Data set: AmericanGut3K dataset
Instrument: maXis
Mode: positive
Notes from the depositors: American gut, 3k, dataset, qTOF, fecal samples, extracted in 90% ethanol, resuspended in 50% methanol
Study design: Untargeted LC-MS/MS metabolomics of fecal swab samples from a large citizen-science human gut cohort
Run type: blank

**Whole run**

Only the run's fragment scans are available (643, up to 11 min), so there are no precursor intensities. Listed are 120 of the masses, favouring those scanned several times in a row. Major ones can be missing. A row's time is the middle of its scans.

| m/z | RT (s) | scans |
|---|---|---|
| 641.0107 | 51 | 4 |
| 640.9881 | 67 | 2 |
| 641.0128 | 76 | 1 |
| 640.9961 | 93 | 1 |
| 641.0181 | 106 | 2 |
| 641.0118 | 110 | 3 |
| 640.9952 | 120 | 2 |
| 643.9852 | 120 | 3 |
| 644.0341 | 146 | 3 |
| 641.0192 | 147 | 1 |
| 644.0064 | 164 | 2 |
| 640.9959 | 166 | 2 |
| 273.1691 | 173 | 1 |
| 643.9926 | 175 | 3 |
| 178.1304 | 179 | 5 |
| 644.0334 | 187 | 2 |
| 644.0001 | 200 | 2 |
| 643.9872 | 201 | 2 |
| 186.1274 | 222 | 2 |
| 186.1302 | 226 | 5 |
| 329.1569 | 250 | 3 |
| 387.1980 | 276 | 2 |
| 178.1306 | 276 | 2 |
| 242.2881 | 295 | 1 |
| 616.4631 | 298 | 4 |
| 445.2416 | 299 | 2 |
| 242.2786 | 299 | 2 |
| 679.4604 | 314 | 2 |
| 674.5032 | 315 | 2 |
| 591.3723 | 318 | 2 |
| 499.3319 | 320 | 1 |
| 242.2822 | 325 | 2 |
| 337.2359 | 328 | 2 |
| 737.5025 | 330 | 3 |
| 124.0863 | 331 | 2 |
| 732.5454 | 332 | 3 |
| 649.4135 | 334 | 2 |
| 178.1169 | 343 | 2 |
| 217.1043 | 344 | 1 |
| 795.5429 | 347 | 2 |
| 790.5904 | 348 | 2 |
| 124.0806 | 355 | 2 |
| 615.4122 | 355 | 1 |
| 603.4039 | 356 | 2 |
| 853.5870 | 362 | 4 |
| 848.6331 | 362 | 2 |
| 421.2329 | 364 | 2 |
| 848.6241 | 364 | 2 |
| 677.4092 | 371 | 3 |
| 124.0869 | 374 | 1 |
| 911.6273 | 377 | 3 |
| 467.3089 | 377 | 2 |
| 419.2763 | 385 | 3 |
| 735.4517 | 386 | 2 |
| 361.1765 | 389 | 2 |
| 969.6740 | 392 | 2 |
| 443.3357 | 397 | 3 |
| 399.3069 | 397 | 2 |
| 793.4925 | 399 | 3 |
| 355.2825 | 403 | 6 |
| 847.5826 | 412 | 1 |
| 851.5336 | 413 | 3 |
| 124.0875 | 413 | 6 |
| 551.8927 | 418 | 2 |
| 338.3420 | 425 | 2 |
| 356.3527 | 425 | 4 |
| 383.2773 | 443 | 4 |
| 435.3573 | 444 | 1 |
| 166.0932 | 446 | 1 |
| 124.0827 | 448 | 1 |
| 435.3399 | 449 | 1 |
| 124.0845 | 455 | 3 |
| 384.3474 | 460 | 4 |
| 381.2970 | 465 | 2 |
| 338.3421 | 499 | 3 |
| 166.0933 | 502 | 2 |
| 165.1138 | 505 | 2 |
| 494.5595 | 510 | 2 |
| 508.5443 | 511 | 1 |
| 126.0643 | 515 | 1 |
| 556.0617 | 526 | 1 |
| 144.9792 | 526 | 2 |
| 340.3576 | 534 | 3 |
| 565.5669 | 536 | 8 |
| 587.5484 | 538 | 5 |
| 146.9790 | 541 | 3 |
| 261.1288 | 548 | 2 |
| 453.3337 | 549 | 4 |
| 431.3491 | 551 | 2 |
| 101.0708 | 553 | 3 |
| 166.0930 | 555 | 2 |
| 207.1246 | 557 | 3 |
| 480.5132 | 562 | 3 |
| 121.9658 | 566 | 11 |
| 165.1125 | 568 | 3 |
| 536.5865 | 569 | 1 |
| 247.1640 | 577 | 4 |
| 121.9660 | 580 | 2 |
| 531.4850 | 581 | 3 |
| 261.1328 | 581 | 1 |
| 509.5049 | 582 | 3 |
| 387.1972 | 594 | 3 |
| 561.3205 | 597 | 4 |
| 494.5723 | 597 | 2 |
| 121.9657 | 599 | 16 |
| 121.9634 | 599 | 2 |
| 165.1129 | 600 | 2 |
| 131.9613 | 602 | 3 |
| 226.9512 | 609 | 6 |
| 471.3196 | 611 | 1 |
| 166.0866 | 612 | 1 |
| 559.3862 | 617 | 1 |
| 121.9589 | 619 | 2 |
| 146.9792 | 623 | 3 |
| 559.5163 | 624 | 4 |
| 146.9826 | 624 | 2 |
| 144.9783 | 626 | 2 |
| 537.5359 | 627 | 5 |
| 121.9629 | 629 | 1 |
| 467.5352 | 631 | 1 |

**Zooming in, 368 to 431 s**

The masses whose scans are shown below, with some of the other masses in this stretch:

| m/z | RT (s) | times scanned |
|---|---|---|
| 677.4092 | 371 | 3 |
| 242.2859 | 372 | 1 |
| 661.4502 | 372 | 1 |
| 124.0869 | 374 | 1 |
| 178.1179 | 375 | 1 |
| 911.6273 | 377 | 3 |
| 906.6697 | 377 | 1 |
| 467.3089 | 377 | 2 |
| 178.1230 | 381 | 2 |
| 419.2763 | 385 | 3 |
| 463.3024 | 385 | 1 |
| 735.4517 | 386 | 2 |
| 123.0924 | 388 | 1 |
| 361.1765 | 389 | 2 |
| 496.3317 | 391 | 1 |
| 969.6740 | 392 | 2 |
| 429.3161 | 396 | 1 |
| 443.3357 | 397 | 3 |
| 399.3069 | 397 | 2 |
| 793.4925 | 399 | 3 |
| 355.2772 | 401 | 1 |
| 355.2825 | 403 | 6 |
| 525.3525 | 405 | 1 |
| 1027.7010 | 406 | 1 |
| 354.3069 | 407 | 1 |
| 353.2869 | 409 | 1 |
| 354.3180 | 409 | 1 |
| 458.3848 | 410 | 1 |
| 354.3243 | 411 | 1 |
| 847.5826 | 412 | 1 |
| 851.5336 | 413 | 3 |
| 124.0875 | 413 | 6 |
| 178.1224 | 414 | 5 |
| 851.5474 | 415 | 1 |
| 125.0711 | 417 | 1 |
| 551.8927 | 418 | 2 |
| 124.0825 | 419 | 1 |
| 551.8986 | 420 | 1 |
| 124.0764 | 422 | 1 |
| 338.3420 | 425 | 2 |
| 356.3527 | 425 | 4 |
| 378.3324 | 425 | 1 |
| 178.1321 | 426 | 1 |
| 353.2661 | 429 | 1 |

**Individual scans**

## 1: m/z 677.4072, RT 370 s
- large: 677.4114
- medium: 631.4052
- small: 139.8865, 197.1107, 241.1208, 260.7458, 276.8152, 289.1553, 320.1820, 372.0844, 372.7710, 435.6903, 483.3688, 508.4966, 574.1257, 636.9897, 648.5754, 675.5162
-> Tentative composition C34H61O13+. This scan alone may not settle the call.

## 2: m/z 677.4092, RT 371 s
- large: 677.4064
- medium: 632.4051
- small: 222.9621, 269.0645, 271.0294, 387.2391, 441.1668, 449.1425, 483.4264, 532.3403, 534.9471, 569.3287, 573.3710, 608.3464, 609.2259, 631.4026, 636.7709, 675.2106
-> Tentative composition C34H61O13+. This scan alone may not settle the call.

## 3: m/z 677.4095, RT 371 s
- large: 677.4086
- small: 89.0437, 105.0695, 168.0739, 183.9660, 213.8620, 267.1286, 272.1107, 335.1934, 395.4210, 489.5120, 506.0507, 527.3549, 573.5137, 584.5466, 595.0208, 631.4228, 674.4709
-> Tentative composition C34H61O13+. This scan alone may not settle the call.

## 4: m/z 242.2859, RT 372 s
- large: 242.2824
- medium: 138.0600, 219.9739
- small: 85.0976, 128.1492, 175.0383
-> Composition C16H36N+; not identified further. This scan alone may not settle the call.

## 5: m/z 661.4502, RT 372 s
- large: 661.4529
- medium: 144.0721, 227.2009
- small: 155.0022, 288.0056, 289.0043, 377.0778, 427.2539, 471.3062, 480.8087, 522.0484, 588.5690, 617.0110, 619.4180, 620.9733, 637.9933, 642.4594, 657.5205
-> Tentative composition C35H65O11+. This scan alone may not settle the call.

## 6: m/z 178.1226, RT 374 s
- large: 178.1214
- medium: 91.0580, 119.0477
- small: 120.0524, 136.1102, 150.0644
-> Composition C11H16NO+; not identified further. This scan alone may not settle the call.

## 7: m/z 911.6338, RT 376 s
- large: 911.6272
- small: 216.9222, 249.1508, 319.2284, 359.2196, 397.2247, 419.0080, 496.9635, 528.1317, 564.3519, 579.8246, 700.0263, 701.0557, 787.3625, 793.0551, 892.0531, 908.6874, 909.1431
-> Tentative composition C45H92NaO16+. Another ion of the same compound would help confirm this.

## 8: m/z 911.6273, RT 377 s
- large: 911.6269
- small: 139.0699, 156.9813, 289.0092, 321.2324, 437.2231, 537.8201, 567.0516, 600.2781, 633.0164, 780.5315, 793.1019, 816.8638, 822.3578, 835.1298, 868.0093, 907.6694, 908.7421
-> Tentative composition C45H92NaO16+. Another ion of the same compound would help confirm this.

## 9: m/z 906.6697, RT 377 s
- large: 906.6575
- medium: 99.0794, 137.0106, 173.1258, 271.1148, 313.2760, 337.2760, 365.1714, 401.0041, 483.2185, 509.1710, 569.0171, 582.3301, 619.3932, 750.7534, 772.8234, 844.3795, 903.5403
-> Tentative composition C45H96NO16+. This scan alone may not settle the call.

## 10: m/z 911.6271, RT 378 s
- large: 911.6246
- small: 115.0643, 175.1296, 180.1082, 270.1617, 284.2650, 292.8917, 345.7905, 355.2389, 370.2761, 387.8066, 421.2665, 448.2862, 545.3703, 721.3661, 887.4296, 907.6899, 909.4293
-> Composition C45H92NaO16+; not identified further. Another ion of the same compound would help confirm this.

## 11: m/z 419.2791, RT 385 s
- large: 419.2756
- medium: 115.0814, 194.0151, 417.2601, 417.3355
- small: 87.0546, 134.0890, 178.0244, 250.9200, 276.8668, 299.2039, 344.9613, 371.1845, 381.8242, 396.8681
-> Tentative composition C25H39O5+. This scan alone may not settle the call.

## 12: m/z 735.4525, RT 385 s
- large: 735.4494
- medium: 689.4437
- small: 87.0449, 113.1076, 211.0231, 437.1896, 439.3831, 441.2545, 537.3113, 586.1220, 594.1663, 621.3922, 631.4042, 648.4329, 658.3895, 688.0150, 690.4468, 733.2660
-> Neutral losses: CH2O2 to 689.4437. Low-mass fragments fit 113.1076 C6H13N2+, 87.0449 C4H7O2+.

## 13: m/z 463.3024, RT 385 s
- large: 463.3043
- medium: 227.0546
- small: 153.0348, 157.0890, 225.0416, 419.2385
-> Tentative composition C25H44NaO6+. Another ion of the same compound would help confirm this.

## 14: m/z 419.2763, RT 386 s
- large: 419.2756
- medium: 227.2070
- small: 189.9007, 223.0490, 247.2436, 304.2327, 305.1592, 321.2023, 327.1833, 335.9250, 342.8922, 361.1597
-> Tentative composition C25H39O5+. This scan alone may not settle the call.

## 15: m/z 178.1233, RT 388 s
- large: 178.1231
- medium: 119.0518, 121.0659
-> Composition C11H16NO+; not identified further. This scan alone may not settle the call.

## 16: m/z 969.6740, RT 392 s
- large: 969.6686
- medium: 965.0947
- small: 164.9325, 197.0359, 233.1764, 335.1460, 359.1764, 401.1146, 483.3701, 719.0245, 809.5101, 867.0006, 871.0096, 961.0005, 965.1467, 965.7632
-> Tentative composition C48H98NaO17+. Another ion of the same compound would help confirm this.

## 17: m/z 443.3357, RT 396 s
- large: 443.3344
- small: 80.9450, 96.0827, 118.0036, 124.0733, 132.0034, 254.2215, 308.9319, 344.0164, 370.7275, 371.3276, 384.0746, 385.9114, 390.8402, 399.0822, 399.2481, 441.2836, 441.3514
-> Tentative composition C23H48NaO6+. Another ion of the same compound would help confirm this.

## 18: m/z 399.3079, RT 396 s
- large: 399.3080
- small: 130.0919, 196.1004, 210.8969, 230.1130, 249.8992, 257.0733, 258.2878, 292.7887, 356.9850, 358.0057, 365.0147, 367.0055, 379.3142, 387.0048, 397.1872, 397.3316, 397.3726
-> Tentative composition C21H44NaO5+. Another ion of the same compound would help confirm this.

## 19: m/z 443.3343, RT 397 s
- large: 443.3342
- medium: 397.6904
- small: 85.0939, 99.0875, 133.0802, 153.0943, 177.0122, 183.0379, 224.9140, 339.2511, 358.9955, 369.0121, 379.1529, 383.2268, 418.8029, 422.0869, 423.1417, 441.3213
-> Composition C23H48NaO6+; not identified further. Another ion of the same compound would help confirm this.

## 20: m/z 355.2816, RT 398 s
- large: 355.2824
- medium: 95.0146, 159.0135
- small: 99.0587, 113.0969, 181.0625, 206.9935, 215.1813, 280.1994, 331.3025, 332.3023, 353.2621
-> Tentative composition C21H39O4+. This scan alone may not settle the call.

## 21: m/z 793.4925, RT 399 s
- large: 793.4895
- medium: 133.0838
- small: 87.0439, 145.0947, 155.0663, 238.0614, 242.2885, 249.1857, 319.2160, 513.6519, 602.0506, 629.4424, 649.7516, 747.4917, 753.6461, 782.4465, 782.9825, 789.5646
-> Composition C38H74NaO15+; not identified further. Another ion of the same compound would help confirm this.

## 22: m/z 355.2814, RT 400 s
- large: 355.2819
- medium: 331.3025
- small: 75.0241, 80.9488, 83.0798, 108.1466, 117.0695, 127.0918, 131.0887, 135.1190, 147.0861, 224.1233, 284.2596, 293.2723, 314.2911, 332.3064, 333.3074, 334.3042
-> Tentative composition C19H40NaO4+. Another ion of the same compound would help confirm this.

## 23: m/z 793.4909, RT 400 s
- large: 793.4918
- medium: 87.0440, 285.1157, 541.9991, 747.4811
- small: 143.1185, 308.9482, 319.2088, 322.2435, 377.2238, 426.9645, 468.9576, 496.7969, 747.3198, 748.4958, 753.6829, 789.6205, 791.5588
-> Composition C38H74NaO15+; not identified further. Another ion of the same compound would help confirm this.

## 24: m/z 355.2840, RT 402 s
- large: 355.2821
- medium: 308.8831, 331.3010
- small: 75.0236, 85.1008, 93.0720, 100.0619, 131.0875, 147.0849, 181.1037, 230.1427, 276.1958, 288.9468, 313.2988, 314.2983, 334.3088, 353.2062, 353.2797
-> Composition C21H39O4+; not identified further. This scan alone may not settle the call.

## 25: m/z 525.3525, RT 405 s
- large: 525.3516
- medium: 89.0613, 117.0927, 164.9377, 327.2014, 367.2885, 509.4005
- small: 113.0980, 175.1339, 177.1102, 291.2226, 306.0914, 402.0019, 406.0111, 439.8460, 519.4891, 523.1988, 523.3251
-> Tentative composition C31H50NaO5+. Another ion of the same compound would help confirm this.

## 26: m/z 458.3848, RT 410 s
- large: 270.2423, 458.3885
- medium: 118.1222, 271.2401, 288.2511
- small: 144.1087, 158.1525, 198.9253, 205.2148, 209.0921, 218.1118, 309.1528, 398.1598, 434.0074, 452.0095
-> Candidate ion formulas, none certain: C26H52NO5+, score 0.54. Under C26H52NO5+: assigned ions: 288.2511 C16H34NO3+, 270.2423 C16H32NO2+, 118.1222 C6H16NO+.

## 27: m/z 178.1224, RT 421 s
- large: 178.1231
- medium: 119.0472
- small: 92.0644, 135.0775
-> Composition C11H16NO+; not identified further. This scan alone may not settle the call.

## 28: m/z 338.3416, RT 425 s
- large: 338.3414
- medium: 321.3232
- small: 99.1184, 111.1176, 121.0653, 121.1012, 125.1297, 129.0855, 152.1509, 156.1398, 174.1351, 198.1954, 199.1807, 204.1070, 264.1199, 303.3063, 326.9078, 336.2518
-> Likely formula C22H43NO ([M+H]+, ion C22H44NO+).

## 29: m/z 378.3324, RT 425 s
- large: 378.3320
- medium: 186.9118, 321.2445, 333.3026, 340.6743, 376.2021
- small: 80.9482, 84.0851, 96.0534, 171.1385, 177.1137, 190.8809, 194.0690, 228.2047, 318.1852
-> Tentative composition C22H45NNaO2+. Another ion of the same compound would help confirm this.

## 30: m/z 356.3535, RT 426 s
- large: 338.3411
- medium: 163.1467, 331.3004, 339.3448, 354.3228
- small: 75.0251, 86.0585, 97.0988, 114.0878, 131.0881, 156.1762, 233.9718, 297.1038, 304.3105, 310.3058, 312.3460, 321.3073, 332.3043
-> Likely formula C22H45NO2 ([M+H]+, ion C22H46NO2+). (p = 0.74).
Assigned peaks:
- m/z 338.3411 C22H44NO+ (loss of H2O)

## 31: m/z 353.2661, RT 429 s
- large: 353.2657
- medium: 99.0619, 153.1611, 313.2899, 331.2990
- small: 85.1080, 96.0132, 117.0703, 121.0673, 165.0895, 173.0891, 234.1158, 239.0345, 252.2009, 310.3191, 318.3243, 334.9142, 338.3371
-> Composition C19H38NaO4+; not identified further. Another ion of the same compound would help confirm this.

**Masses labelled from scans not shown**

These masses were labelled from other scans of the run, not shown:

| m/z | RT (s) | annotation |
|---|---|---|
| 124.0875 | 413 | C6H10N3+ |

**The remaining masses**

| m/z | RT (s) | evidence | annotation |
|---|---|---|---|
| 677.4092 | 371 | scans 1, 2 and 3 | tentatively C34H61O13+ |
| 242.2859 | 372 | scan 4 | probably C16H36N+ |
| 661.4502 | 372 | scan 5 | tentatively C35H65O11+ |
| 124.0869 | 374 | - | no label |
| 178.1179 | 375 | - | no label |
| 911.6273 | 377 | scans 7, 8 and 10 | tentatively C45H92NaO16+ |
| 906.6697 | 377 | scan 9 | tentatively C45H96NO16+ |
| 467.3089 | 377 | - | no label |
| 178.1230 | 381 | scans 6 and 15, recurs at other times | probably C11H16NO+ (perhaps background, or a peak's tail) |
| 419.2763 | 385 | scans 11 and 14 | tentatively C25H39O5+ |
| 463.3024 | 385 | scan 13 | tentatively C25H44NaO6+ |
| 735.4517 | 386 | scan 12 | no label |
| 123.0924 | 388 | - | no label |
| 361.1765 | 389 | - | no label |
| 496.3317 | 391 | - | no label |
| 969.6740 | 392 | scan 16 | tentatively C48H98NaO17+ |
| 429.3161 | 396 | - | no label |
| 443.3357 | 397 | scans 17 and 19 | tentatively C23H48NaO6+ |
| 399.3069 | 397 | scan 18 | tentatively C21H44NaO5+ |
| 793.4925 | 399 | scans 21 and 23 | probably C38H74NaO15+ |
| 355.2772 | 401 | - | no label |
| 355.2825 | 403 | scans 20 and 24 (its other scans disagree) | tentatively C21H39O4+ |
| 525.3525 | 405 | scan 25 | tentatively C31H50NaO5+ |
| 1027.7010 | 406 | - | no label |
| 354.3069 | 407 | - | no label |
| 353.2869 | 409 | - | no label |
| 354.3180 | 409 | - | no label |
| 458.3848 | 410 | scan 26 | no label |
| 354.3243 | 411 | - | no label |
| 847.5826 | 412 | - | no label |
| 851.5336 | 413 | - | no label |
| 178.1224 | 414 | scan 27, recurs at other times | probably C11H16NO+ (perhaps background, or a peak's tail) |
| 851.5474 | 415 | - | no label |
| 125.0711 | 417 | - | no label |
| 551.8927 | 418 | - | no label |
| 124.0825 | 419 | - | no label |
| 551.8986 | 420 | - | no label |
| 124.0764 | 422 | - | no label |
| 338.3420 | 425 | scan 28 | probably C22H43NO [M+H]+ |
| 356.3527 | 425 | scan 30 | probably C22H45NO2 [M+H]+ |
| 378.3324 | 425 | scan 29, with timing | probably [M+Na]+ of the molecule that gives 356.3527 (C22H45NO2) |
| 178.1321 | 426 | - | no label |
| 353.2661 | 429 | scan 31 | probably C19H38NaO4+ |

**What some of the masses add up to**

- At 425 s, 2 masses probably come from one molecule, C22H45NO2: 356.3527 [M+H]+ and 378.3324 [M+Na]+.